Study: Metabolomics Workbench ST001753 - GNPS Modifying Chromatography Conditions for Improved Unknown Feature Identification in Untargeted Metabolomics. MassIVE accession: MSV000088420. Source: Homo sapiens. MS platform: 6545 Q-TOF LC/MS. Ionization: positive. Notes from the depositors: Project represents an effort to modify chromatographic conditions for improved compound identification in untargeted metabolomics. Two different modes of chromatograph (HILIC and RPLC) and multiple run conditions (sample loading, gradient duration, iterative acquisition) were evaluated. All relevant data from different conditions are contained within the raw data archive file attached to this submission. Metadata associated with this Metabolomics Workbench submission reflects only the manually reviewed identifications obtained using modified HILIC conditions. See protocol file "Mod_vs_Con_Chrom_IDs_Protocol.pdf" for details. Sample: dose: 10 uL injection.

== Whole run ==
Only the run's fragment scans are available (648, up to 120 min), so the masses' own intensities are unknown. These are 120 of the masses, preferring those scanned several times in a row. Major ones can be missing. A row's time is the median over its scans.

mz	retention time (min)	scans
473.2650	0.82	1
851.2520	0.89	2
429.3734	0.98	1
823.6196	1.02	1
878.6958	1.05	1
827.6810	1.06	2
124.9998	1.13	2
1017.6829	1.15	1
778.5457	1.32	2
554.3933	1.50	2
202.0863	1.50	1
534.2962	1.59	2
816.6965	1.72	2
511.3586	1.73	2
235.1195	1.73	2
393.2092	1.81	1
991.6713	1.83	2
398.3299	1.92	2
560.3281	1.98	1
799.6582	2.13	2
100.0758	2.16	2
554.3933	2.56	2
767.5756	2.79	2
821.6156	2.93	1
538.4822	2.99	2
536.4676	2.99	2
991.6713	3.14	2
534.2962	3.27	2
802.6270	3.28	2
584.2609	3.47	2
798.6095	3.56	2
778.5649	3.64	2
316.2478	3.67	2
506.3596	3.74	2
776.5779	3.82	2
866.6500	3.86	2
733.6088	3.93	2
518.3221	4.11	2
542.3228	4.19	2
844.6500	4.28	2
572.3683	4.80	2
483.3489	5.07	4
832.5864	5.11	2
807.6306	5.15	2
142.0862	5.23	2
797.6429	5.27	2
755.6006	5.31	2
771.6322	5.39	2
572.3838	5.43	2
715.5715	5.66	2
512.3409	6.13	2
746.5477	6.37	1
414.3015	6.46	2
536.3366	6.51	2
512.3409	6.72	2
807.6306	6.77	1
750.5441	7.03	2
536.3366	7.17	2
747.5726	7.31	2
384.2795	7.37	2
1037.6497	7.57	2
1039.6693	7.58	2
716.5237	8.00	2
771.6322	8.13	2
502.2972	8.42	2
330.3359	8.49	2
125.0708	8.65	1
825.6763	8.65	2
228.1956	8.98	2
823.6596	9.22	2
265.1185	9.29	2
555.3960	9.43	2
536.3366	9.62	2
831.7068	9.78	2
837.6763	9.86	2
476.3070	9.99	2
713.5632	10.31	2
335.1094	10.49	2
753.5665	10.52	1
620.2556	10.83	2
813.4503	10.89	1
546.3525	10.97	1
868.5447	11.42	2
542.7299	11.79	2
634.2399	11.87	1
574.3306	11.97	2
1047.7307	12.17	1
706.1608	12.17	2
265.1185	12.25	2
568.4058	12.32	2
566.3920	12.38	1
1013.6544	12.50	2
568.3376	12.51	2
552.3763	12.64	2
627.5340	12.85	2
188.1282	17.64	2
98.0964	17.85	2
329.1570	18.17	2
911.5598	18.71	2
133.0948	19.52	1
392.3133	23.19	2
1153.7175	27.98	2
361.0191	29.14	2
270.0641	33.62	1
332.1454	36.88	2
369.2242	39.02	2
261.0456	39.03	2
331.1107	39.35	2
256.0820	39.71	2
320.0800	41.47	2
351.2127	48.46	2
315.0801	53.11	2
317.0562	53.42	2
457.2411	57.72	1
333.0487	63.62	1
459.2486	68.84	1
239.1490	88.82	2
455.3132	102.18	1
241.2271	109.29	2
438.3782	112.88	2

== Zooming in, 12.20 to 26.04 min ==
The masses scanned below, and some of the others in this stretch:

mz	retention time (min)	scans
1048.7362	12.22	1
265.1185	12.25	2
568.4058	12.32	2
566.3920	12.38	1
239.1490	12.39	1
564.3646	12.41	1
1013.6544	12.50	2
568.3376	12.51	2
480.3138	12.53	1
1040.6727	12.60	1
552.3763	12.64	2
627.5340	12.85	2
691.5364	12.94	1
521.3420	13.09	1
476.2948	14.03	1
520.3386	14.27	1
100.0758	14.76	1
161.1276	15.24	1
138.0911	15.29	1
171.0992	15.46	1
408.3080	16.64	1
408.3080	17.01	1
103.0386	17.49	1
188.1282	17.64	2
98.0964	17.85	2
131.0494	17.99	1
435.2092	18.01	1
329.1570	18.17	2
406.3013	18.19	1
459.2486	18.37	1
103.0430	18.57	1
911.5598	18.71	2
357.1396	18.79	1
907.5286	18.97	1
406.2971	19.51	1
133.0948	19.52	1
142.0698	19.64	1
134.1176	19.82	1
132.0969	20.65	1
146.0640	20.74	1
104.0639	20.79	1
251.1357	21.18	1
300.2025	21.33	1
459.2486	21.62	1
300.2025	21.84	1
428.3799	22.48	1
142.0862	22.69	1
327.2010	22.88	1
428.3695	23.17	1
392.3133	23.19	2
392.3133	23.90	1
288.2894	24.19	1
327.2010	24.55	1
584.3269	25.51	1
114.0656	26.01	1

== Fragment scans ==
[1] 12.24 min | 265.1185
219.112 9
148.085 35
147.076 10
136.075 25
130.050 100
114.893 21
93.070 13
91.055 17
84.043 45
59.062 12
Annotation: [M+H]+ of C13H16N2O4: Phenylacetylglutamine, NC(=O)CCC(NC(=O)Cc1ccccc1)C(=O)O, or an isomer much like it. (p = 0.96). Class: Carboxylic acids and derivatives.
Possible structures for C13H16N2O4 [M+H]+ (probability):
Phenylacetylglutamine, NC(=O)CCC(NC(=O)Cc1ccccc1)C(=O)O, p=0.40
something else, p=0.60
Fragment ions:
84.043 = C4H6NO+
91.055 = C7H7+
93.070 = C7H9+
130.050 = C5H8NO3+
136.075 = C8H10NO+
147.076 = C5H11N2O3+
219.112 = C12H15N2O2+

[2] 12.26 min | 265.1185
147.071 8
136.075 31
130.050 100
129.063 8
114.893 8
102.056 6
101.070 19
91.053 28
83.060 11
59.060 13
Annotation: Level 2: Phenylacetylglutamine | C13H16N2O4 | [M+H]+ | N=C(O)CCC(N=C(O)Cc1ccccc1)C(=O)O.
Fragment ions:
83.060 = C4H7N2+
91.053 = C7H7+ benzyl/tropylium
101.070 = C4H9N2O+
102.056 = C4H8NO2+
130.050 = C5H8NO3+ (piece *C(CCC(=N)O)C(=O)O)
136.075 = C8H10NO+ (piece *N=C(O)Cc1ccccc1)

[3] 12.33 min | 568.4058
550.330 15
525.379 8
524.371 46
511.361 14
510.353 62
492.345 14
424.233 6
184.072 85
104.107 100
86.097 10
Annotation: Fragments with one fitting formula: 104.107 C5H14NO+, 86.097 C5H12N+. Often a marker: 104.107 (choline); isomers are possible. Formula: undetermined. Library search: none.

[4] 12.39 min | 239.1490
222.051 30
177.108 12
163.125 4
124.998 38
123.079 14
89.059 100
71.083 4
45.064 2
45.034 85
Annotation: Likely formula C10H22O6 ([M+H]+, ion C10H23O6+). This scan alone may not settle the call. (p = 0.92).
Possible structures for C10H22O6 [M+H]+ (probability):
pentaethylene glycol, OCCOCCOCCOCCOCCO, p=0.46
something else, p=0.54
Fragment ions:
45.034 = C2H5O+
89.059 = C4H9O2+

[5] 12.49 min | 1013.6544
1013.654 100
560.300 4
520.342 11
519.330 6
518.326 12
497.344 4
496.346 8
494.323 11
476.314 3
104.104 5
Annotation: Tentative composition C48H100N2NaO14P2+. Another ion of the same compound would help confirm this. (p = 0.54)

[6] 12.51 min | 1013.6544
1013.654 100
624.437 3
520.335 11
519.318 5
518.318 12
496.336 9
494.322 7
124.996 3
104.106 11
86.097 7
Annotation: Tentative composition C48H100N2NaO14P2+. Another ion of the same compound would help confirm this. (p = 0.52).
Fragment ions:
86.097 = C5H12N+
104.106 = C5H14NO+
1013.654 = precursor

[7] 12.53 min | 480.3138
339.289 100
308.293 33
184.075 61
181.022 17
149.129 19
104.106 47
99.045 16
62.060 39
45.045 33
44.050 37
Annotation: Fragments with one fitting formula: 104.106 C5H14NO+, 62.060 C2H8NO+, 44.050 C2H6N+. Often a marker: 104.106 (choline); isomers are possible. Formula: undetermined. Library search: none.

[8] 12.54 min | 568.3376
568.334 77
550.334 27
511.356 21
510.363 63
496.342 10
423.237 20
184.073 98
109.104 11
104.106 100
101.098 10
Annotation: Level 3: LPC 22:6 | C30H50NO7P | [M+H]+. The chain is known only by its carbons and double bonds.
Fragment ions:
104.106 = C5H14NO+
568.334 = precursor

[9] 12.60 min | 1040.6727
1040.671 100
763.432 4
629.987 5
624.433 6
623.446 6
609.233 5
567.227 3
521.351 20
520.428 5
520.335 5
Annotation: Tentative composition C52H101N2O14P2+. The selected precursor is its M+1 isotope peak.

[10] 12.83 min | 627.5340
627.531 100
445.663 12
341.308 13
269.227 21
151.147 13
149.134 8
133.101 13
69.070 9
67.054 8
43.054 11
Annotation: Fragments with one fitting formula: 149.134 C11H17+, 133.101 C10H13+, 69.070 C5H9+, 67.054 C5H7+, 43.054 C3H7+. Formula: undetermined. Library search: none.

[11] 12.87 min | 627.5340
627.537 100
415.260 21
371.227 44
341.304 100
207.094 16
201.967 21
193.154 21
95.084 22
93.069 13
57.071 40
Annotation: Formula: undetermined. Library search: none.

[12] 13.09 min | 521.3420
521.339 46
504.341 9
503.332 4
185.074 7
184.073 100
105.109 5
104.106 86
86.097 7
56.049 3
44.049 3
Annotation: Fragments with one fitting formula: 104.106 C5H14NO+, 86.097 C5H12N+. Often a marker: 104.106 (choline); isomers are possible. Formula: undetermined. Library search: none.

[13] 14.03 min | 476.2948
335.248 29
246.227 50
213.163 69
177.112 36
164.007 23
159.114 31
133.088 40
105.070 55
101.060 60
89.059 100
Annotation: Fragments with one fitting formula: 105.070 C8H9+, 89.059 C4H9O2+. Often a marker: 89.059 (polyethylene glycol unit); isomers are possible. Formula: undetermined. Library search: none.

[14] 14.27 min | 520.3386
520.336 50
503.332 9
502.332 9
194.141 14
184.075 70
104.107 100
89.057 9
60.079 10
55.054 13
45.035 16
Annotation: Likely the lipid LPC 18:2 (C26H50NO7P, [M+H]+). (p = 0.75).
Fragment ions:
45.035 = C2H5O+
55.054 = C4H7+
104.107 = C5H14NO+
502.332 = C26H49NO6P+
520.336 = precursor

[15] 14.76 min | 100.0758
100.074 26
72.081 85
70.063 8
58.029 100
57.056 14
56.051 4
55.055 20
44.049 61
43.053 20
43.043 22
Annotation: Likely formula C5H9NO ([M+H]+, ion C5H10NO+). (p = 0.95).
Fragment ions:
44.049 = C2H6N+
55.055 = C4H7+
56.051 = C3H6N+
58.029 = C2H4NO+
72.081 = C4H10N+

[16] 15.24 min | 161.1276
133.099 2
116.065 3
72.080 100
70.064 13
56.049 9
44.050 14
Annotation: Composition C7H17N2O2+; not identified further. (p = 1.00).
Fragment ions:
44.050 = C2H6N+
56.049 = C3H6N+
72.080 = C4H10N+

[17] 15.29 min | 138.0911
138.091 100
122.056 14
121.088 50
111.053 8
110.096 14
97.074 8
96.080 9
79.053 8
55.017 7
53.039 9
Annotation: Composition C8H12NO+; not identified further. (p = 1.00).
Possible structures (probability):
2,4,6-Trimethylpyridine 1-oxide, Cc1cc(C)[n+]([O-])c(C)c1 as [M+H]+, p=0.11
1-hydroxy-3,4,5-trimethylpyridin-1-ium, Cc1c[n+](O)cc(C)c1C as [M]+, p=0.10
1-hydroxy-2,3,6-trimethylpyridin-1-ium, Cc1ccc(C)[n+](O)c1C as [M]+, p=0.09
1-hydroxy-2,3,4-trimethylpyridin-1-ium, Cc1cc[n+](O)c(C)c1C as [M]+, p=0.05
something else, p=0.65
Fragment ions:
53.039 = C4H5+
55.017 = C3H3O+
79.053 = C6H7+
96.080 = C6H10N+
110.096 = C7H12N+
121.088 = C8H11N+•
138.091 = precursor

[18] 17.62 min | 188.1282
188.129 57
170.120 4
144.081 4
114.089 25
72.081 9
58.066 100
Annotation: Composition C9H18NO3+; not identified further. (p = 0.99).
Fragment ions:
58.066 = C3H8N+
72.081 = C4H10N+
188.129 = precursor

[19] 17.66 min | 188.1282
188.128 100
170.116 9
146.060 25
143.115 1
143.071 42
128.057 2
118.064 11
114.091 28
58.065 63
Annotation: Tentative composition C9H18NO3+. (p = 0.86).
Fragment ions:
58.065 = C3H8N+
114.091 = C6H12NO+
118.064 = C8H8N+
143.071 = C7H11O3+
188.128 = precursor

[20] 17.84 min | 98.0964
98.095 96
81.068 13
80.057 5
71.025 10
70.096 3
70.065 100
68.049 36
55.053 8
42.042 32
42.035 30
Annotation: Composition C6H12N+; not identified further. (p = 1.00).
Fragment ions:
42.035 = C2H4N+
68.049 = C4H6N+
70.065 = C4H8N+
98.095 = precursor

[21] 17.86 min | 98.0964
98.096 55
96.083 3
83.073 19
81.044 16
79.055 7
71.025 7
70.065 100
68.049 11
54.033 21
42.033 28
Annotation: Composition C6H12N+; not identified further. (p = 0.99).
Possible structures for C6H12N [M]+ (probability):
1-ethyl-3,4-dihydro-2H-pyrrol-1-ium, CC[N+]1=CCCC1, p=0.17
something else, p=0.83
Fragment ions:
42.033 = C2H4N+
54.033 = C3H4N+
68.049 = C4H6N+
70.065 = C4H8N+
98.096 = precursor

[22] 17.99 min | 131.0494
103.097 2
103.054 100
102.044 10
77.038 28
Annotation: Likely formula C9H6O ([M+H]+, ion C9H7O+). (p = 0.96).
Possible structures for C9H8O2 [M+H-H2O]+ (probability):
Cinnamic acid, O=C(O)C=Cc1ccccc1, p=0.19
something else, p=0.81
Fragment ions:
77.038 = C6H5+
103.054 = C8H7+

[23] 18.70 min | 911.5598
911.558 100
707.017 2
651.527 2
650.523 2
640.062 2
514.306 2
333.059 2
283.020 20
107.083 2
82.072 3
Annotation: Likely formula C47H85O13P ([M+Na]+, ion C47H85NaO13P+). (p = 0.77)

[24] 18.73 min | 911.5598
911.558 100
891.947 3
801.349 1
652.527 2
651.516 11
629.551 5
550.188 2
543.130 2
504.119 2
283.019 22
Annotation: Likely formula C47H85O13P ([M+Na]+, ion C47H85NaO13P+). (p = 0.81) Class: Glycerophospholipids.

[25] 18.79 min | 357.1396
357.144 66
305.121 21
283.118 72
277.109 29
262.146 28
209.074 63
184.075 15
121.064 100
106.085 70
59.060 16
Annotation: Fragments with one fitting formula: 106.085 C4H12NO2+, 59.060 C2H7N2+. Candidate ion formulas, none certain: C18H21N4O2S+ 0.10. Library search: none.

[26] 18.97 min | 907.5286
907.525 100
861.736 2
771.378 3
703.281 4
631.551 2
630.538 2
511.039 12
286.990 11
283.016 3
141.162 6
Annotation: Tentative composition C47H81NaO13P+.

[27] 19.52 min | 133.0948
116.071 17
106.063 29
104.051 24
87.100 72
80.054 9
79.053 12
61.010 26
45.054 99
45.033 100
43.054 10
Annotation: Formula: undetermined. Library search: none.

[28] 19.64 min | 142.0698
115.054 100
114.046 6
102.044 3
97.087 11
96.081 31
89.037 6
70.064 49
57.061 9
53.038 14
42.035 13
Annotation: Fragments with one fitting formula: 96.081 C6H10N+, 53.038 C4H5+, 42.035 C2H4N+. Formula: undetermined. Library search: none.

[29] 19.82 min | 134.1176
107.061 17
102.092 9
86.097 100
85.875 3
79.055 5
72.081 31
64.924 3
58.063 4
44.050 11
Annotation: Composition C6H16NO2+; not identified further. (p = 1.00).
Fragment ions:
44.050 = C2H6N+
72.081 = C4H10N+
86.097 = C5H12N+
102.092 = C5H12NO+

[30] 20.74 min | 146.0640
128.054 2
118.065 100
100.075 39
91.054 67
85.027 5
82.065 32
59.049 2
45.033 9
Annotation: Fragments with one fitting formula: 82.065 C5H8N+, 45.033 C2H5O+. Formula: undetermined. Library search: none.

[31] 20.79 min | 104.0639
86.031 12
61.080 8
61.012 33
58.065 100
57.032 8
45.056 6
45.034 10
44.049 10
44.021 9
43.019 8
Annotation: Formula: undetermined. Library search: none.

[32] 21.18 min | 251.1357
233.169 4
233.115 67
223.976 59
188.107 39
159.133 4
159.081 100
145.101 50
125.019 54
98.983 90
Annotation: Tentative composition C11H20N2NaO3+. Another ion of the same compound would help confirm this. Some main peaks are unassigned, so the spectrum may be mixed.

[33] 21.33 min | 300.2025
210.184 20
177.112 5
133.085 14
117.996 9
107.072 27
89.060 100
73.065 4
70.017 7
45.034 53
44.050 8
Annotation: Composition C12H30NO7+; not identified further. (p = 0.91).
Fragment ions:
45.034 = C2H5O+
73.065 = C4H9O+
89.060 = C4H9O2+
133.085 = C6H13O3+

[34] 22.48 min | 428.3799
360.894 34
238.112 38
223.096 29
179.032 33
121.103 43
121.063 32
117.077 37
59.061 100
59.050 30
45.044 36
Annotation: Fragments with one fitting formula: 59.061 C2H7N2+, 59.050 C3H7O+. Formula: undetermined. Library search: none.

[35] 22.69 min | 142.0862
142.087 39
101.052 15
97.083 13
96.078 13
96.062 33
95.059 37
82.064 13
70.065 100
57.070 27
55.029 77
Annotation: Likely formula C7H11NO2 ([M+H]+, ion C7H12NO2+).

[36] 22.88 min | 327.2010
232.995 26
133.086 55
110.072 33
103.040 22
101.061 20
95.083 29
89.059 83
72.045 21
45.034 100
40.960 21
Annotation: [M+H]+ of C14H30O8; best candidate, uncertain: heptaethylene glycol, OCCOCCOCCOCCOCCOCCOCCO. (p = 0.58).
Possible structures for C14H30O8 [M+H]+ (probability):
heptaethylene glycol, OCCOCCOCCOCCOCCOCCOCCO, p=0.58
something else, p=0.42
Fragment ions:
45.034 = C2H5O+
89.059 = C4H9O2+
103.040 = C4H7O3+
133.086 = C6H13O3+

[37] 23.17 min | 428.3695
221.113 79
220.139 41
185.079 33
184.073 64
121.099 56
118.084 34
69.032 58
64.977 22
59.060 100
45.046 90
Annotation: Fragments with one fitting formula: 59.060 C2H7N2+. Formula: undetermined. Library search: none.

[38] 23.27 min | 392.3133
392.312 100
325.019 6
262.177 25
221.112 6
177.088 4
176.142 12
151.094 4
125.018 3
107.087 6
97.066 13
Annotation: Fragments with one fitting formula: 97.066 C6H9O+. Candidate ion formulas, none certain: C19H42N3O5+ 0.16. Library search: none.

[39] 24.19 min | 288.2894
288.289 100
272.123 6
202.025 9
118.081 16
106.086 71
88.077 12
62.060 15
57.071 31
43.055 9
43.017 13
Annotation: Composition C17H38NO2+; not identified further. (p = 1.00).
Fragment ions:
43.017 = C2H3O+
57.071 = C4H9+
288.289 = precursor

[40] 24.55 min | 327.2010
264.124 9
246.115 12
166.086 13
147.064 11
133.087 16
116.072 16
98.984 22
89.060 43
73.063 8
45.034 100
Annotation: [M+H]+ of C14H30O8; best candidate, uncertain: heptaethylene glycol, OCCOCCOCCOCCOCCOCCOCCO. (p = 0.58).
Possible structures for C14H30O8 [M+H]+ (probability):
heptaethylene glycol, OCCOCCOCCOCCOCCOCCOCCO, p=0.58
something else, p=0.42
Fragment ions:
45.034 = C2H5O+
89.060 = C4H9O2+

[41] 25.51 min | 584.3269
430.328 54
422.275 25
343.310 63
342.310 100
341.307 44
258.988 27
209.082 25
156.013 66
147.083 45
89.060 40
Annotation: Losses from the precursor: C6H10O5 to 422.275. Fragments with one fitting formula: 89.060 C4H9O2+. Often a marker: 89.060 (polyethylene glycol unit); isomers are possible. Formula: undetermined. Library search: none.

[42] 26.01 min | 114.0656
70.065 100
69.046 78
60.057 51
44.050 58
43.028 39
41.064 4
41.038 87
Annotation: Composition C4H8N3O+; not identified further. This scan alone may not settle the call. (p = 0.90).
Fragment ions:
41.038 = C3H5+
44.050 = C2H6N+
69.046 = C3H5N2+

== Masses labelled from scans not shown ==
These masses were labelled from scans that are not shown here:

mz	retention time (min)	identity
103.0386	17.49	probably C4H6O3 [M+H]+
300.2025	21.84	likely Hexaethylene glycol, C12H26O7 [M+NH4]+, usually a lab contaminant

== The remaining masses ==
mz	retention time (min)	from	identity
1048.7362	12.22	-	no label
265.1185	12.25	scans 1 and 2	Phenylacetylglutamine or an isomer, C13H16N2O4 [M+H]+
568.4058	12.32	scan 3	no label
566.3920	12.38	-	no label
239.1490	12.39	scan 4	probably C10H22O6 [M+H]+
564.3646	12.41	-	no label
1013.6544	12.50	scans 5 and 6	tentatively C48H100N2NaO14P2+
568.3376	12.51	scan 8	LPC 22:6, C30H50NO7P [M+H]+
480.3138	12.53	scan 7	no label
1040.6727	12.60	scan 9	perhaps an isotope peak of C52H101N2O14P2+
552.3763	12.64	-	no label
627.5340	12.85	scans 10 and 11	no label
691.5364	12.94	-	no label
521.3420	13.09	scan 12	no label
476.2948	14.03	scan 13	no label
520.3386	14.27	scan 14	likely LPC 18:2, C26H50NO7P [M+H]+
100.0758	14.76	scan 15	probably C5H9NO [M+H]+
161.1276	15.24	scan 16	C7H17N2O2+
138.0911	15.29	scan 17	C8H12NO+
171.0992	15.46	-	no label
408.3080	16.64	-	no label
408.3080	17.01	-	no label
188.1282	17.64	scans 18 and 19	C9H18NO3+
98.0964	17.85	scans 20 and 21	C6H12N+
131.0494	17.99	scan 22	probably C9H6O [M+H]+
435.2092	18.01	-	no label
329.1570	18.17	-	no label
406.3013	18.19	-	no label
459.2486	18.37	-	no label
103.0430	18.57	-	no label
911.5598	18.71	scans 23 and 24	probably C47H85O13P [M+Na]+
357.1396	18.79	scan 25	no label
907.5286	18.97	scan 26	tentatively C47H81NaO13P+
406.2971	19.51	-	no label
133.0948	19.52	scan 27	no label
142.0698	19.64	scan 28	no label
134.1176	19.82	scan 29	C6H16NO2+
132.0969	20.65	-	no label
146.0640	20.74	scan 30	no label
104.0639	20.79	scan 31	no label
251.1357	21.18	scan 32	tentatively C11H20N2NaO3+ (the spectrum may be mixed)
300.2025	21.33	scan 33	C12H30NO7+
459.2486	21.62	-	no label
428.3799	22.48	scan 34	no label
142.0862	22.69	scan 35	probably C7H11NO2 [M+H]+
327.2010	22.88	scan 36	tentatively heptaethylene glycol, C14H30O8 [M+H]+, usually a lab contaminant
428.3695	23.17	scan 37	no label
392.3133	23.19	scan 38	no label
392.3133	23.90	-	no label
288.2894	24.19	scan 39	C17H38NO2+
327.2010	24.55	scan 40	tentatively heptaethylene glycol, C14H30O8 [M+H]+, usually a lab contaminant
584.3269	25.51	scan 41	no label
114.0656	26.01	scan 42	probably C4H8N3O+